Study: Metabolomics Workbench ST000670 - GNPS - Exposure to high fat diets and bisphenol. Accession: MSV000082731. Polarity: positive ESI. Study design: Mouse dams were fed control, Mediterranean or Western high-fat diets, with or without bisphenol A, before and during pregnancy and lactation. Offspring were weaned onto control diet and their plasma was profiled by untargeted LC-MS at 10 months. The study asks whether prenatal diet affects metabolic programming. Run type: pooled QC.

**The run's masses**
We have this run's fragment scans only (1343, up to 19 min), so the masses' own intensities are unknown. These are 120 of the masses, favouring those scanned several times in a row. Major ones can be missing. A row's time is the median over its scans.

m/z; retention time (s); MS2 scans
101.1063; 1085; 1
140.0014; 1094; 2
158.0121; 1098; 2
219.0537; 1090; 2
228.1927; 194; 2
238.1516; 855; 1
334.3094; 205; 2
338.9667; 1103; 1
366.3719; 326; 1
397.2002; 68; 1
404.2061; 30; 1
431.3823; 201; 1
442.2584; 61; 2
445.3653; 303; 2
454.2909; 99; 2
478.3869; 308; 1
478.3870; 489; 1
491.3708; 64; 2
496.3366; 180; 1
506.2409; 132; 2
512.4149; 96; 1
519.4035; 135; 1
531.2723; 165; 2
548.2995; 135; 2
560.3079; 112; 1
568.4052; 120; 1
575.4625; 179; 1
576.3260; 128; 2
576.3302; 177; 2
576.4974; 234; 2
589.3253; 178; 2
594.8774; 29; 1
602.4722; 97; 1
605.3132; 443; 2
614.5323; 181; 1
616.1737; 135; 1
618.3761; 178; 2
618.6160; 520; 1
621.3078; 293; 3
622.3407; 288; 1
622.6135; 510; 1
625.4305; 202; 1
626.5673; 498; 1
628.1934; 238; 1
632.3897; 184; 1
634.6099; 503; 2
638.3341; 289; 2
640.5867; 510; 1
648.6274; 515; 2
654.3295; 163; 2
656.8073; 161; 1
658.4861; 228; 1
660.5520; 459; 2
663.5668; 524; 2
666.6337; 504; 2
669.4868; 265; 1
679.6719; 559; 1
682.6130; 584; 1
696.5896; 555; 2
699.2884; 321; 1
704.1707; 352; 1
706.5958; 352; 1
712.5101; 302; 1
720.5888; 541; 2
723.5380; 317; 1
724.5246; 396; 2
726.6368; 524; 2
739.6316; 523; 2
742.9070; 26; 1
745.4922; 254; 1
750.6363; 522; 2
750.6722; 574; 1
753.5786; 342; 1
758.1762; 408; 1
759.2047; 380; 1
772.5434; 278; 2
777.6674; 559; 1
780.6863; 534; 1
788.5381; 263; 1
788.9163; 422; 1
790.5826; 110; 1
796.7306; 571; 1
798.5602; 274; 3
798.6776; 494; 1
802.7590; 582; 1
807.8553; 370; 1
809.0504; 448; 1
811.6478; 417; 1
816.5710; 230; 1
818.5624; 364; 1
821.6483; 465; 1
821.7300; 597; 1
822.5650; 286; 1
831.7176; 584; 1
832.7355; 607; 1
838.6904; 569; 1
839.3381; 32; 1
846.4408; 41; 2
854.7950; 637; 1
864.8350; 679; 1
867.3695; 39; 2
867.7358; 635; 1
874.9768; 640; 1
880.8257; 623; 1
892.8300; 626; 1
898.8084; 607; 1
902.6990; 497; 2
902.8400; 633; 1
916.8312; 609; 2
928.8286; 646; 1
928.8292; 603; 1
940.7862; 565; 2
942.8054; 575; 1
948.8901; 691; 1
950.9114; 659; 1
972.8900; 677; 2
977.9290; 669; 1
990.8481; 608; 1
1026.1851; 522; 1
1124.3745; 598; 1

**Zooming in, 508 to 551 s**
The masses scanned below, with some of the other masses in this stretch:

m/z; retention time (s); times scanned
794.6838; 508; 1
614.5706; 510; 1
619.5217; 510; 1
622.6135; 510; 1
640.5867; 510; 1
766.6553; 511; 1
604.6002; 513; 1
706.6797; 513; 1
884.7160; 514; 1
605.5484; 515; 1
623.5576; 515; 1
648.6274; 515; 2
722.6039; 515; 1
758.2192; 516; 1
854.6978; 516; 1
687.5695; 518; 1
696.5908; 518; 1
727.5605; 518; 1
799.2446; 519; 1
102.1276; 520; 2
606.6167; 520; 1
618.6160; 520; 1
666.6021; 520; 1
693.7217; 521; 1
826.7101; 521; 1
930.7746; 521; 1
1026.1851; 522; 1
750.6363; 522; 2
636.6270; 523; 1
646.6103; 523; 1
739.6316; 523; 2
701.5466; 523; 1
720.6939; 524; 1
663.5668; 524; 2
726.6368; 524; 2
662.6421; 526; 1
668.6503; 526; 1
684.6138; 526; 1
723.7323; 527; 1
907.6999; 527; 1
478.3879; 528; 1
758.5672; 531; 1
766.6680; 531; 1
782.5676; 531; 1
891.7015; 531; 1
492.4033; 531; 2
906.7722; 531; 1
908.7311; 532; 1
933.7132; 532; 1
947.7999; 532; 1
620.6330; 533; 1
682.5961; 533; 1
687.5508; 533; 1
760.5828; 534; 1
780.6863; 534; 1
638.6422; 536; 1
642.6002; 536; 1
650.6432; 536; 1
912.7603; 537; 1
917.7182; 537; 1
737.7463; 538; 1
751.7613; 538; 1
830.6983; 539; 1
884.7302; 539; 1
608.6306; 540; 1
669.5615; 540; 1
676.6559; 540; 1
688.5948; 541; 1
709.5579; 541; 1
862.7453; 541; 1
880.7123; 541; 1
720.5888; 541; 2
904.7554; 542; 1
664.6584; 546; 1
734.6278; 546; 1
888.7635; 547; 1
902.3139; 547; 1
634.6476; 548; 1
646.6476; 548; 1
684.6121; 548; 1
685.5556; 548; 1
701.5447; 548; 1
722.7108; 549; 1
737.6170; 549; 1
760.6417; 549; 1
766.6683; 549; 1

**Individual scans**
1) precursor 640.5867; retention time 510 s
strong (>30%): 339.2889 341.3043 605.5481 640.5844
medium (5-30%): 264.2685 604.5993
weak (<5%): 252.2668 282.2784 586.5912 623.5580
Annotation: DG 18:0_18:1, C39H74O5, [M+NH4]+; diacylglycerol by its class-specific fragments.
Assigned peaks: 264.2685 C18H34N+ | 339.2889 C21H39O3+ | 341.3043 C21H41O3+ | 605.5481 C39H73O4+ | 623.5580 C39H75O5+ | 640.5844 precursor

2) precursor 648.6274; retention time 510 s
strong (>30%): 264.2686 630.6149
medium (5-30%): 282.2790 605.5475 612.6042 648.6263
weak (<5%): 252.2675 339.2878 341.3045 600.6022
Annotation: Level 3: Cer 18:1;O2/24:1 | C42H81NO3 | [M+H]+. Double-bond positions are not determined.
Assigned peaks: 264.2686 C18H34N+ | 282.2790 C18H36NO+ | 612.6042 C42H78NO+ | 630.6149 C42H80NO2+ | 648.6263 precursor

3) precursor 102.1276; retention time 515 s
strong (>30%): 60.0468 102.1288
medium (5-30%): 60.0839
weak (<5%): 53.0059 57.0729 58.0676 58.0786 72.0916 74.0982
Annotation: Ion formula probably C6H16N+.

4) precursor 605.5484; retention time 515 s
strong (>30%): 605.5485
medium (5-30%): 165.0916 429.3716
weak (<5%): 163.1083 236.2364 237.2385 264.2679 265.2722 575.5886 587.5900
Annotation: Ion formula C39H73O4+; adduct and structure open. Another ion of the same compound would help confirm this.

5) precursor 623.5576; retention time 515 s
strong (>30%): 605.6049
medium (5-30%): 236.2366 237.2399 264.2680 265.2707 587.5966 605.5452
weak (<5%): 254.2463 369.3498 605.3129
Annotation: Elutes with scan 1, and the two masses fit one molecule, C39H74O5, as [M+NH4]+ there and [M+H]+ here. That would make the ion C39H75O5+.

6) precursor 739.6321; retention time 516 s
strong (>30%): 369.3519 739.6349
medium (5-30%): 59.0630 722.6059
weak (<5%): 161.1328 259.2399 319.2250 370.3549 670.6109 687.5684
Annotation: Ion formula probably C47H83N2O4+. Another ion of the same compound would help confirm this.
Assigned peaks: 319.2250 C20H31O3+ | 369.3519 C27H45+ | 722.6059 C47H80NO4+ | 739.6349 precursor

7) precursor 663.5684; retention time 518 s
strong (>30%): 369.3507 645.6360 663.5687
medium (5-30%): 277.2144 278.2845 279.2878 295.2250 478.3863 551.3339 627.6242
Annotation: Ion formula C45H75O3+; adduct and structure open.

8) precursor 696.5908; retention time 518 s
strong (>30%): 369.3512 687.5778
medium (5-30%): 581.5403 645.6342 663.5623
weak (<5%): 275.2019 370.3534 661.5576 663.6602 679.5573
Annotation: Probably CE 18:3;O2, C45H74O4, as [M+NH4]+.
Assigned peaks: 369.3512 C27H45+

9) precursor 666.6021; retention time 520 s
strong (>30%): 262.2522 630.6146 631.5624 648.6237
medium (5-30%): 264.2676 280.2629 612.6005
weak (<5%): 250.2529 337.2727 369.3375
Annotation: Ion formula C41H80NO5+; adduct and structure open.

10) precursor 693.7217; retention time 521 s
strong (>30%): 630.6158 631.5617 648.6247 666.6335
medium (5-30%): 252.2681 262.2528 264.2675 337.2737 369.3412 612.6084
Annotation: Reads as inorganic or metal-containing ion. This scan alone may not settle the call.

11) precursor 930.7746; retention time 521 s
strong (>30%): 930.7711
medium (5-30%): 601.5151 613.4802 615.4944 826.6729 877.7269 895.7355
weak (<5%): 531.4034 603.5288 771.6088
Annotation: Ion C57H104NO8+, likely [M+NH4]+ of C57H100O8; structure open. Likely class: Glycerolipids.
Assigned peaks: 531.4034 C33H55O5+ | 601.5151 C39H69O4+ | 613.4802 C39H65O5+ | 615.4944 C39H67O5+ | 771.6088 C48H83O7+ | 826.6729 C52H90O7+• | 877.7269 C57H97O6+ | 895.7355 C57H99O7+ | 930.7711 precursor

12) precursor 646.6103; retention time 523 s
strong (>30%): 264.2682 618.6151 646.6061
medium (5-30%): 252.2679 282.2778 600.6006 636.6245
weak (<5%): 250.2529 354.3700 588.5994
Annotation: Ion formula C40H81NNaO3+; adduct and structure open. Another ion of the same compound would help confirm this.
Assigned peaks: 250.2529 C17H32N+ | 252.2679 C17H34N+ | 264.2682 C18H34N+ | 282.2778 C18H36NO+ | 618.6151 C39H81NNaO2+ | 646.6061 precursor

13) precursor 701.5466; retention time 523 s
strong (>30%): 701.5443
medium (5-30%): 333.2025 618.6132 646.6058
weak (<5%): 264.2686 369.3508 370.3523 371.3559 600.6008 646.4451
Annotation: Ion formula probably C45H74NaO4+. Another ion of the same compound would help confirm this.

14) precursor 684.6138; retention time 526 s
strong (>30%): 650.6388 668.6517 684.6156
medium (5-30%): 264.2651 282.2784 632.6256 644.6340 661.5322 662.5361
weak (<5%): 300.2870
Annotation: Reads as inorganic or metal-containing ion.

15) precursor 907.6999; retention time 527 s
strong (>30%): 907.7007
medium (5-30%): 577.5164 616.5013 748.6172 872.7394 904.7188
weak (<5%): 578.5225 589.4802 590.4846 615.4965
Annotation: Ion formula C55H96NaO8+; adduct and structure open. Another ion of the same compound would help confirm this.

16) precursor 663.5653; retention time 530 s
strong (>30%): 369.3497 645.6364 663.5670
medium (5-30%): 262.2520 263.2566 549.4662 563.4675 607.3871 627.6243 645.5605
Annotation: Ion formula probably C45H75O3+. This spectrum alone may not be enough to confirm it.

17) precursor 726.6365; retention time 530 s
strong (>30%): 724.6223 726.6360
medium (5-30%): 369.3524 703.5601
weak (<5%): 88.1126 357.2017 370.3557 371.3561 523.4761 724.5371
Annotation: Ion formula probably C47H84NO4+.

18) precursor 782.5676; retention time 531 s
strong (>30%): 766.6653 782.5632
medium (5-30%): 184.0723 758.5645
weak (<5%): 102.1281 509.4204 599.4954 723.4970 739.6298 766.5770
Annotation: Ion formula probably C42H82NNaO8P+. Another ion of the same compound would help confirm this.

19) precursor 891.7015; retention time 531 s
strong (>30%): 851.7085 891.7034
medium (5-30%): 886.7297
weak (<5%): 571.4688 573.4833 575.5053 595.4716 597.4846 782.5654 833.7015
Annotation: Ion formula probably C55H96NaO7+.
Assigned peaks: 573.4833 C35H66NaO4+ | 575.5053 C37H67O4+ | 891.7034 precursor

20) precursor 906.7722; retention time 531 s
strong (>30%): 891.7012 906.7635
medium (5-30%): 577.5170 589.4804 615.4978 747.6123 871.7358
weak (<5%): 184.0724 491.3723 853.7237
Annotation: Losses from the precursor: H2O + NH3 to 871.7358.

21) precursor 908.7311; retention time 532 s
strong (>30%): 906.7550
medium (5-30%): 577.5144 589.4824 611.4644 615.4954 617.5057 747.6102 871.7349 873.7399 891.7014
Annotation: Ion formula C55H99NNaO7+; adduct and structure open. Another ion of the same compound would help confirm this.
Assigned peaks: 577.5144 C35H70NaO4+ | 871.7349 C55H99O7+ | 891.7014 C55H96NaO7+

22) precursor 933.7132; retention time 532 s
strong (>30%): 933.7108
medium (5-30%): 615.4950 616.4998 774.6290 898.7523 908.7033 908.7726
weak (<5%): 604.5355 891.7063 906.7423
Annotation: Ion formula probably C57H98NaO8+.

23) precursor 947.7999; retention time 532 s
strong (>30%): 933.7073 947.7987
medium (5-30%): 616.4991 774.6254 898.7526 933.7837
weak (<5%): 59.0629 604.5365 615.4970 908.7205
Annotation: Ion formula C57H107N2O8+; adduct and structure open. Another ion of the same compound would help confirm this.

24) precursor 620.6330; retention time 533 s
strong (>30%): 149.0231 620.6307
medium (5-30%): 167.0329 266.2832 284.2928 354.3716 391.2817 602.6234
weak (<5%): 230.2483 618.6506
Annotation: Ion C41H82NO2+, likely [M+H]+ of C41H81NO2; structure open.

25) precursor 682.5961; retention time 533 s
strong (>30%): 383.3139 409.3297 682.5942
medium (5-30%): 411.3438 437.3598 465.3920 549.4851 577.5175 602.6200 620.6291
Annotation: Lipid: TG 38:1 (C41H76O6, [M+NH4]+). Only the total of carbons and double bonds is known.
Assigned peaks: 383.3139 C23H43O4+ | 409.3297 C25H45O4+ | 437.3598 C27H49O4+ | 465.3920 C29H53O4+ | 549.4851 C35H65O4+ | 577.5175 C37H69O4+ | 682.5942 precursor

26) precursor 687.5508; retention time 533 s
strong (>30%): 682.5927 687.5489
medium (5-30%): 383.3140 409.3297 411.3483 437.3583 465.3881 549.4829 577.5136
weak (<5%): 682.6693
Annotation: Elutes with scan 25, and the two masses fit one molecule, C41H76O6, as [M+NH4]+ there and [M+Na]+ here. That would make the ion C41H76NaO6+.
Assigned peaks: 411.3483 C25H47O4+ | 437.3583 C25H50NaO4+ | 465.3881 C27H54NaO4+ | 549.4829 C33H66NaO4+ | 577.5136 C35H70NaO4+ | 687.5489 precursor

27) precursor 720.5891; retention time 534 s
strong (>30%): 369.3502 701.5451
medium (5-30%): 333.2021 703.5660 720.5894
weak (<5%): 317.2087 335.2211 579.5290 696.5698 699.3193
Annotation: Ion formula C47H78NO4+; adduct and structure open. This scan alone may not settle the call. Some main peaks are unassigned, so the spectrum may be mixed.

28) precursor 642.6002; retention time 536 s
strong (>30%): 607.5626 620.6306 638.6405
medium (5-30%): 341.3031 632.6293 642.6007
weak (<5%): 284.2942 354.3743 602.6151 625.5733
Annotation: The fragments point to diacylglycerol: DG 18:0_18:0, C39H76O5, [M+NH4]+.
Assigned peaks: 284.2942 C18H38NO+ | 341.3031 C21H41O3+ | 607.5626 C39H75O4+ | 642.6007 precursor

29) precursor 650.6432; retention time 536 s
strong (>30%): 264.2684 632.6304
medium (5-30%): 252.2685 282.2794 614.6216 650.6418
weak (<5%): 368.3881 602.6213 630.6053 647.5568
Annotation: [M+H]+ of Cer 18:1;O2/24:0, C42H83NO3 (rule-based lipid annotation).
Assigned peaks: 252.2685 C17H34N+ | 264.2684 C18H34N+ | 282.2794 C18H36NO+ | 602.6213 C41H80NO+ | 614.6216 C42H80NO+ | 632.6304 C42H82NO2+ | 650.6418 precursor

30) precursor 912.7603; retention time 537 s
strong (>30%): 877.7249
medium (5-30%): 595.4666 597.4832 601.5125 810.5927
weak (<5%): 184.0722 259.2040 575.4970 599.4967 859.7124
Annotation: Ion formula probably C57H102NO7+.
Assigned peaks: 877.7249 C57H97O6+

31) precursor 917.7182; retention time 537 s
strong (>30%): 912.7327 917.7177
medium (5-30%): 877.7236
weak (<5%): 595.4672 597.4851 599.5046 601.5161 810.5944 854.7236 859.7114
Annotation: Ion formula C57H98NaO7+; adduct and structure open. Another ion of the same compound would help confirm this.

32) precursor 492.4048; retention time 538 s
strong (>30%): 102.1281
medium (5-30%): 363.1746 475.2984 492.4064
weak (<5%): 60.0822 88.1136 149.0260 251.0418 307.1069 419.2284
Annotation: Ion formula probably C30H54NO4+. This scan alone may not settle the call.
Assigned peaks: 102.1281 C6H16N+ | 492.4064 precursor

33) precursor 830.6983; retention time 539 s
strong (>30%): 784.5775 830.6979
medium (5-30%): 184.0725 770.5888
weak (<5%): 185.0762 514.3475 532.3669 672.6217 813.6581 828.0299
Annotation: [M+H]+ of PC O-40:1, C48H96NO7P (rule-based lipid annotation).
Assigned peaks: 184.0725 C5H15NO4P+ | 830.6979 precursor

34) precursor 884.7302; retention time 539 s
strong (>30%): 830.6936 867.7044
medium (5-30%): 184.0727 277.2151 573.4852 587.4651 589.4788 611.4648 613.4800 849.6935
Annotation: Ion C55H98NO7+, likely [M+NH4]+ of C55H94O7; structure open. Likely class: Glycerolipids.
Assigned peaks: 277.2151 C18H29O2+ | 573.4852 C37H65O4+ | 587.4651 C37H63O5+ | 589.4788 C37H65O5+ | 611.4648 C39H63O5+ | 613.4800 C39H65O5+ | 830.6936 C52H94O7+• | 849.6935 C55H93O6+ | 867.7044 C55H95O7+

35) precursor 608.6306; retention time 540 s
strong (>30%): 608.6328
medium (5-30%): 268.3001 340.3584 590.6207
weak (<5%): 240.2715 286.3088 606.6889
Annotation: Ion formula C40H82NO2+; adduct and structure open. Likely class: Fatty Acyls.
Assigned peaks: 268.3001 C18H38N+ | 286.3088 C18H40NO+ | 340.3584 C22H46NO+ | 590.6207 C40H80NO+ | 608.6328 precursor

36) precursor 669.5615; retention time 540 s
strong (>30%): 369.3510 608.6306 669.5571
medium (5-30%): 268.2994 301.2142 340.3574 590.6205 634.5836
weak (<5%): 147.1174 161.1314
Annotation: Ion formula probably C47H73O2+.

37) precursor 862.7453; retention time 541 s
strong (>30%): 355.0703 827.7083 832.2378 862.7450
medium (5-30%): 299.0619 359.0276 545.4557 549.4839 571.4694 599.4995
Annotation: Ion formula probably C53H100NO7+. This spectrum alone may not be enough to confirm it.

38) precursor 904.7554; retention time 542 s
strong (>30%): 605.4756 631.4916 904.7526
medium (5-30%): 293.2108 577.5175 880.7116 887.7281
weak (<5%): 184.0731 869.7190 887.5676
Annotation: Level 3: C55H98O8 | [M+NH4]+ | TG 52:4;O2 or isomer. Class: triacylglycerol.
Assigned peaks: 293.2108 C18H29O3+ | 577.5175 C37H69O4+ | 605.4756 C37H65O6+ | 631.4916 C39H67O6+ | 887.7281 C55H99O8+ | 904.7526 precursor

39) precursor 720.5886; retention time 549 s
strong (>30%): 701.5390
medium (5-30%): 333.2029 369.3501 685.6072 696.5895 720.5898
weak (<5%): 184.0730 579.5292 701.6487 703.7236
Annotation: Ion formula C47H78NO4+; adduct and structure open. This scan alone may not settle the call. Some main peaks are unassigned, so the spectrum may be mixed.

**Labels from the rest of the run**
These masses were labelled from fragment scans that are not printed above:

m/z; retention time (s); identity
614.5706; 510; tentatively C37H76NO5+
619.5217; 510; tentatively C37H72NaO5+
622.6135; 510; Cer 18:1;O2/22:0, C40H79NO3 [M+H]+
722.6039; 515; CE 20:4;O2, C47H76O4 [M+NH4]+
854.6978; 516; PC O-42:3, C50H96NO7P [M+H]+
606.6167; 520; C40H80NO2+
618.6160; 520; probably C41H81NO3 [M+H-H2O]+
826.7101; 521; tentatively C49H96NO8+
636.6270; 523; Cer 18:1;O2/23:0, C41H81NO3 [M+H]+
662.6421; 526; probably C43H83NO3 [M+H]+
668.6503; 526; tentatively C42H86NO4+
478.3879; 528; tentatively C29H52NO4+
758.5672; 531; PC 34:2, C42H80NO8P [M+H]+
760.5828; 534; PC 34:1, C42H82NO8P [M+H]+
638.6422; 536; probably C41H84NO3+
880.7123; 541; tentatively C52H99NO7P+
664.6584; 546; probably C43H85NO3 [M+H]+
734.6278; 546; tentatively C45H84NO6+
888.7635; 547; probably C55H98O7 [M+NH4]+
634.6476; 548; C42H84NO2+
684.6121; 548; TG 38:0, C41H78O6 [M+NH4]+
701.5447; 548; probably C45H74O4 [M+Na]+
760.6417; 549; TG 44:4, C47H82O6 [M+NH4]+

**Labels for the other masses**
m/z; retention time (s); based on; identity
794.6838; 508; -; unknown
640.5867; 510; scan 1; DG 18:0_18:1, C39H74O5 [M+NH4]+
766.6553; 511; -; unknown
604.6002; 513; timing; probably [M+H-H2O]+ of the molecule that gives 622.6135 (Cer 18:1;O2/22:0)
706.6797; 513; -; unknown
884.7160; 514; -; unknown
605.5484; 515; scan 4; probably C39H73O4+
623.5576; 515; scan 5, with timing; probably [M+H]+ of the molecule that gives 640.5867 (DG 18:0_18:1)
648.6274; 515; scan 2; Cer 18:1;O2/24:1, C42H81NO3 [M+H]+
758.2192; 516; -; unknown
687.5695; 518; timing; probably [M+H-H2O]+ of the molecule that gives 722.6039 (CE 20:4;O2)
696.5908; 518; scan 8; likely CE 18:3;O2, C45H74O4 [M+NH4]+
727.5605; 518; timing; probably [M+Na]+ of the molecule that gives 722.6039 (CE 20:4;O2)
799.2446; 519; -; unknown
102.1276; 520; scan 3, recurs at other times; tentatively C6H16N+ (perhaps background, or a peak's tail)
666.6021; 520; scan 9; probably C41H80NO5+
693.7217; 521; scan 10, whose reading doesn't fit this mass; unknown
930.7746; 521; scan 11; probably C57H100O8 [M+NH4]+
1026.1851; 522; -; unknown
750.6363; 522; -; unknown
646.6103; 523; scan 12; probably C40H81NNaO3+
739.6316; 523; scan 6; tentatively C47H83N2O4+
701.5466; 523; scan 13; tentatively C45H74NaO4+
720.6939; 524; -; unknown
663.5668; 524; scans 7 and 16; probably C45H75O3+
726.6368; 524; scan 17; tentatively C47H84NO4+
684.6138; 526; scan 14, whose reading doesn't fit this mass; unknown
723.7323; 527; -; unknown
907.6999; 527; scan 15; probably C55H96NaO8+
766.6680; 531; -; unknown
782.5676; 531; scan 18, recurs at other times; tentatively C42H82NNaO8P+ (perhaps background, or a peak's tail)
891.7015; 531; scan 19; tentatively C55H96NaO7+
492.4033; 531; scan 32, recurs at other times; tentatively C30H54NO4+ (perhaps background, or a peak's tail)
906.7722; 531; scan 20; unknown
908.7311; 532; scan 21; probably C55H99NNaO7+
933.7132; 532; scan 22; tentatively C57H98NaO8+
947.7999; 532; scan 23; probably C57H107N2O8+
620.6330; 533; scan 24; probably C41H81NO2 [M+H]+
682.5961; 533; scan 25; TG 38:1, C41H76O6 [M+NH4]+
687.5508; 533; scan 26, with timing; probably [M+Na]+ of the molecule that gives 682.5961 (TG 38:1)
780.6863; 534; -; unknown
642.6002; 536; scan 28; DG 18:0_18:0, C39H76O5 [M+NH4]+
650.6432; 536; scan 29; Cer 18:1;O2/24:0, C42H83NO3 [M+H]+
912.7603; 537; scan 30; tentatively C57H102NO7+
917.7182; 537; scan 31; probably C57H98NaO7+
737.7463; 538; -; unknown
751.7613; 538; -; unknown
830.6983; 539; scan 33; PC O-40:1, C48H96NO7P [M+H]+
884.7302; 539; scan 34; probably C55H94O7 [M+NH4]+
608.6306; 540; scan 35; C40H82NO2+
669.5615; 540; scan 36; tentatively C47H73O2+
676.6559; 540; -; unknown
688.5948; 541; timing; probably [M+K]+ of the molecule that gives 650.6432 (Cer 18:1;O2/24:0)
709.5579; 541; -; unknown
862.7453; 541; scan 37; tentatively C53H100NO7+
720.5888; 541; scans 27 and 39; probably C47H78NO4+ (the spectrum may be mixed)
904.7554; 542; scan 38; tentatively TG 52:4;O2 or an isomer, C55H98O8 [M+NH4]+
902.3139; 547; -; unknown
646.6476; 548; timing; probably [M+H-H2O]+ of the molecule that gives 664.6584 (C43H85NO3)
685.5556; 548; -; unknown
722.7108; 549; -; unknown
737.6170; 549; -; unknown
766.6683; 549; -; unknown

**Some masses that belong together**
- At 510 s, 2 masses probably come from one molecule, Cer 18:1;O2/22:0 (C40H79NO3): 622.6135 [M+H]+ and 604.6002 [M+H-H2O]+.
- At 510 s, 2 masses probably come from one molecule, DG 18:0_18:1 (C39H74O5): 640.5867 [M+NH4]+ and 623.5576 [M+H]+.
- At 515 s, 3 masses probably come from one molecule, CE 20:4;O2 (C47H76O4): 722.6039 [M+NH4]+, 727.5605 [M+Na]+ and 687.5695 [M+H-H2O]+.
- At 533 s, 2 masses probably come from one molecule, TG 38:1 (C41H76O6): 682.5961 [M+NH4]+ and 687.5508 [M+Na]+.
- At 536 s, 2 masses probably come from one molecule, Cer 18:1;O2/24:0 (C42H83NO3): 650.6432 [M+H]+ and 688.5948 [M+K]+.
- At 546 s, 2 masses probably come from one molecule, C43H85NO3: 664.6584 [M+H]+ and 646.6476 [M+H-H2O]+.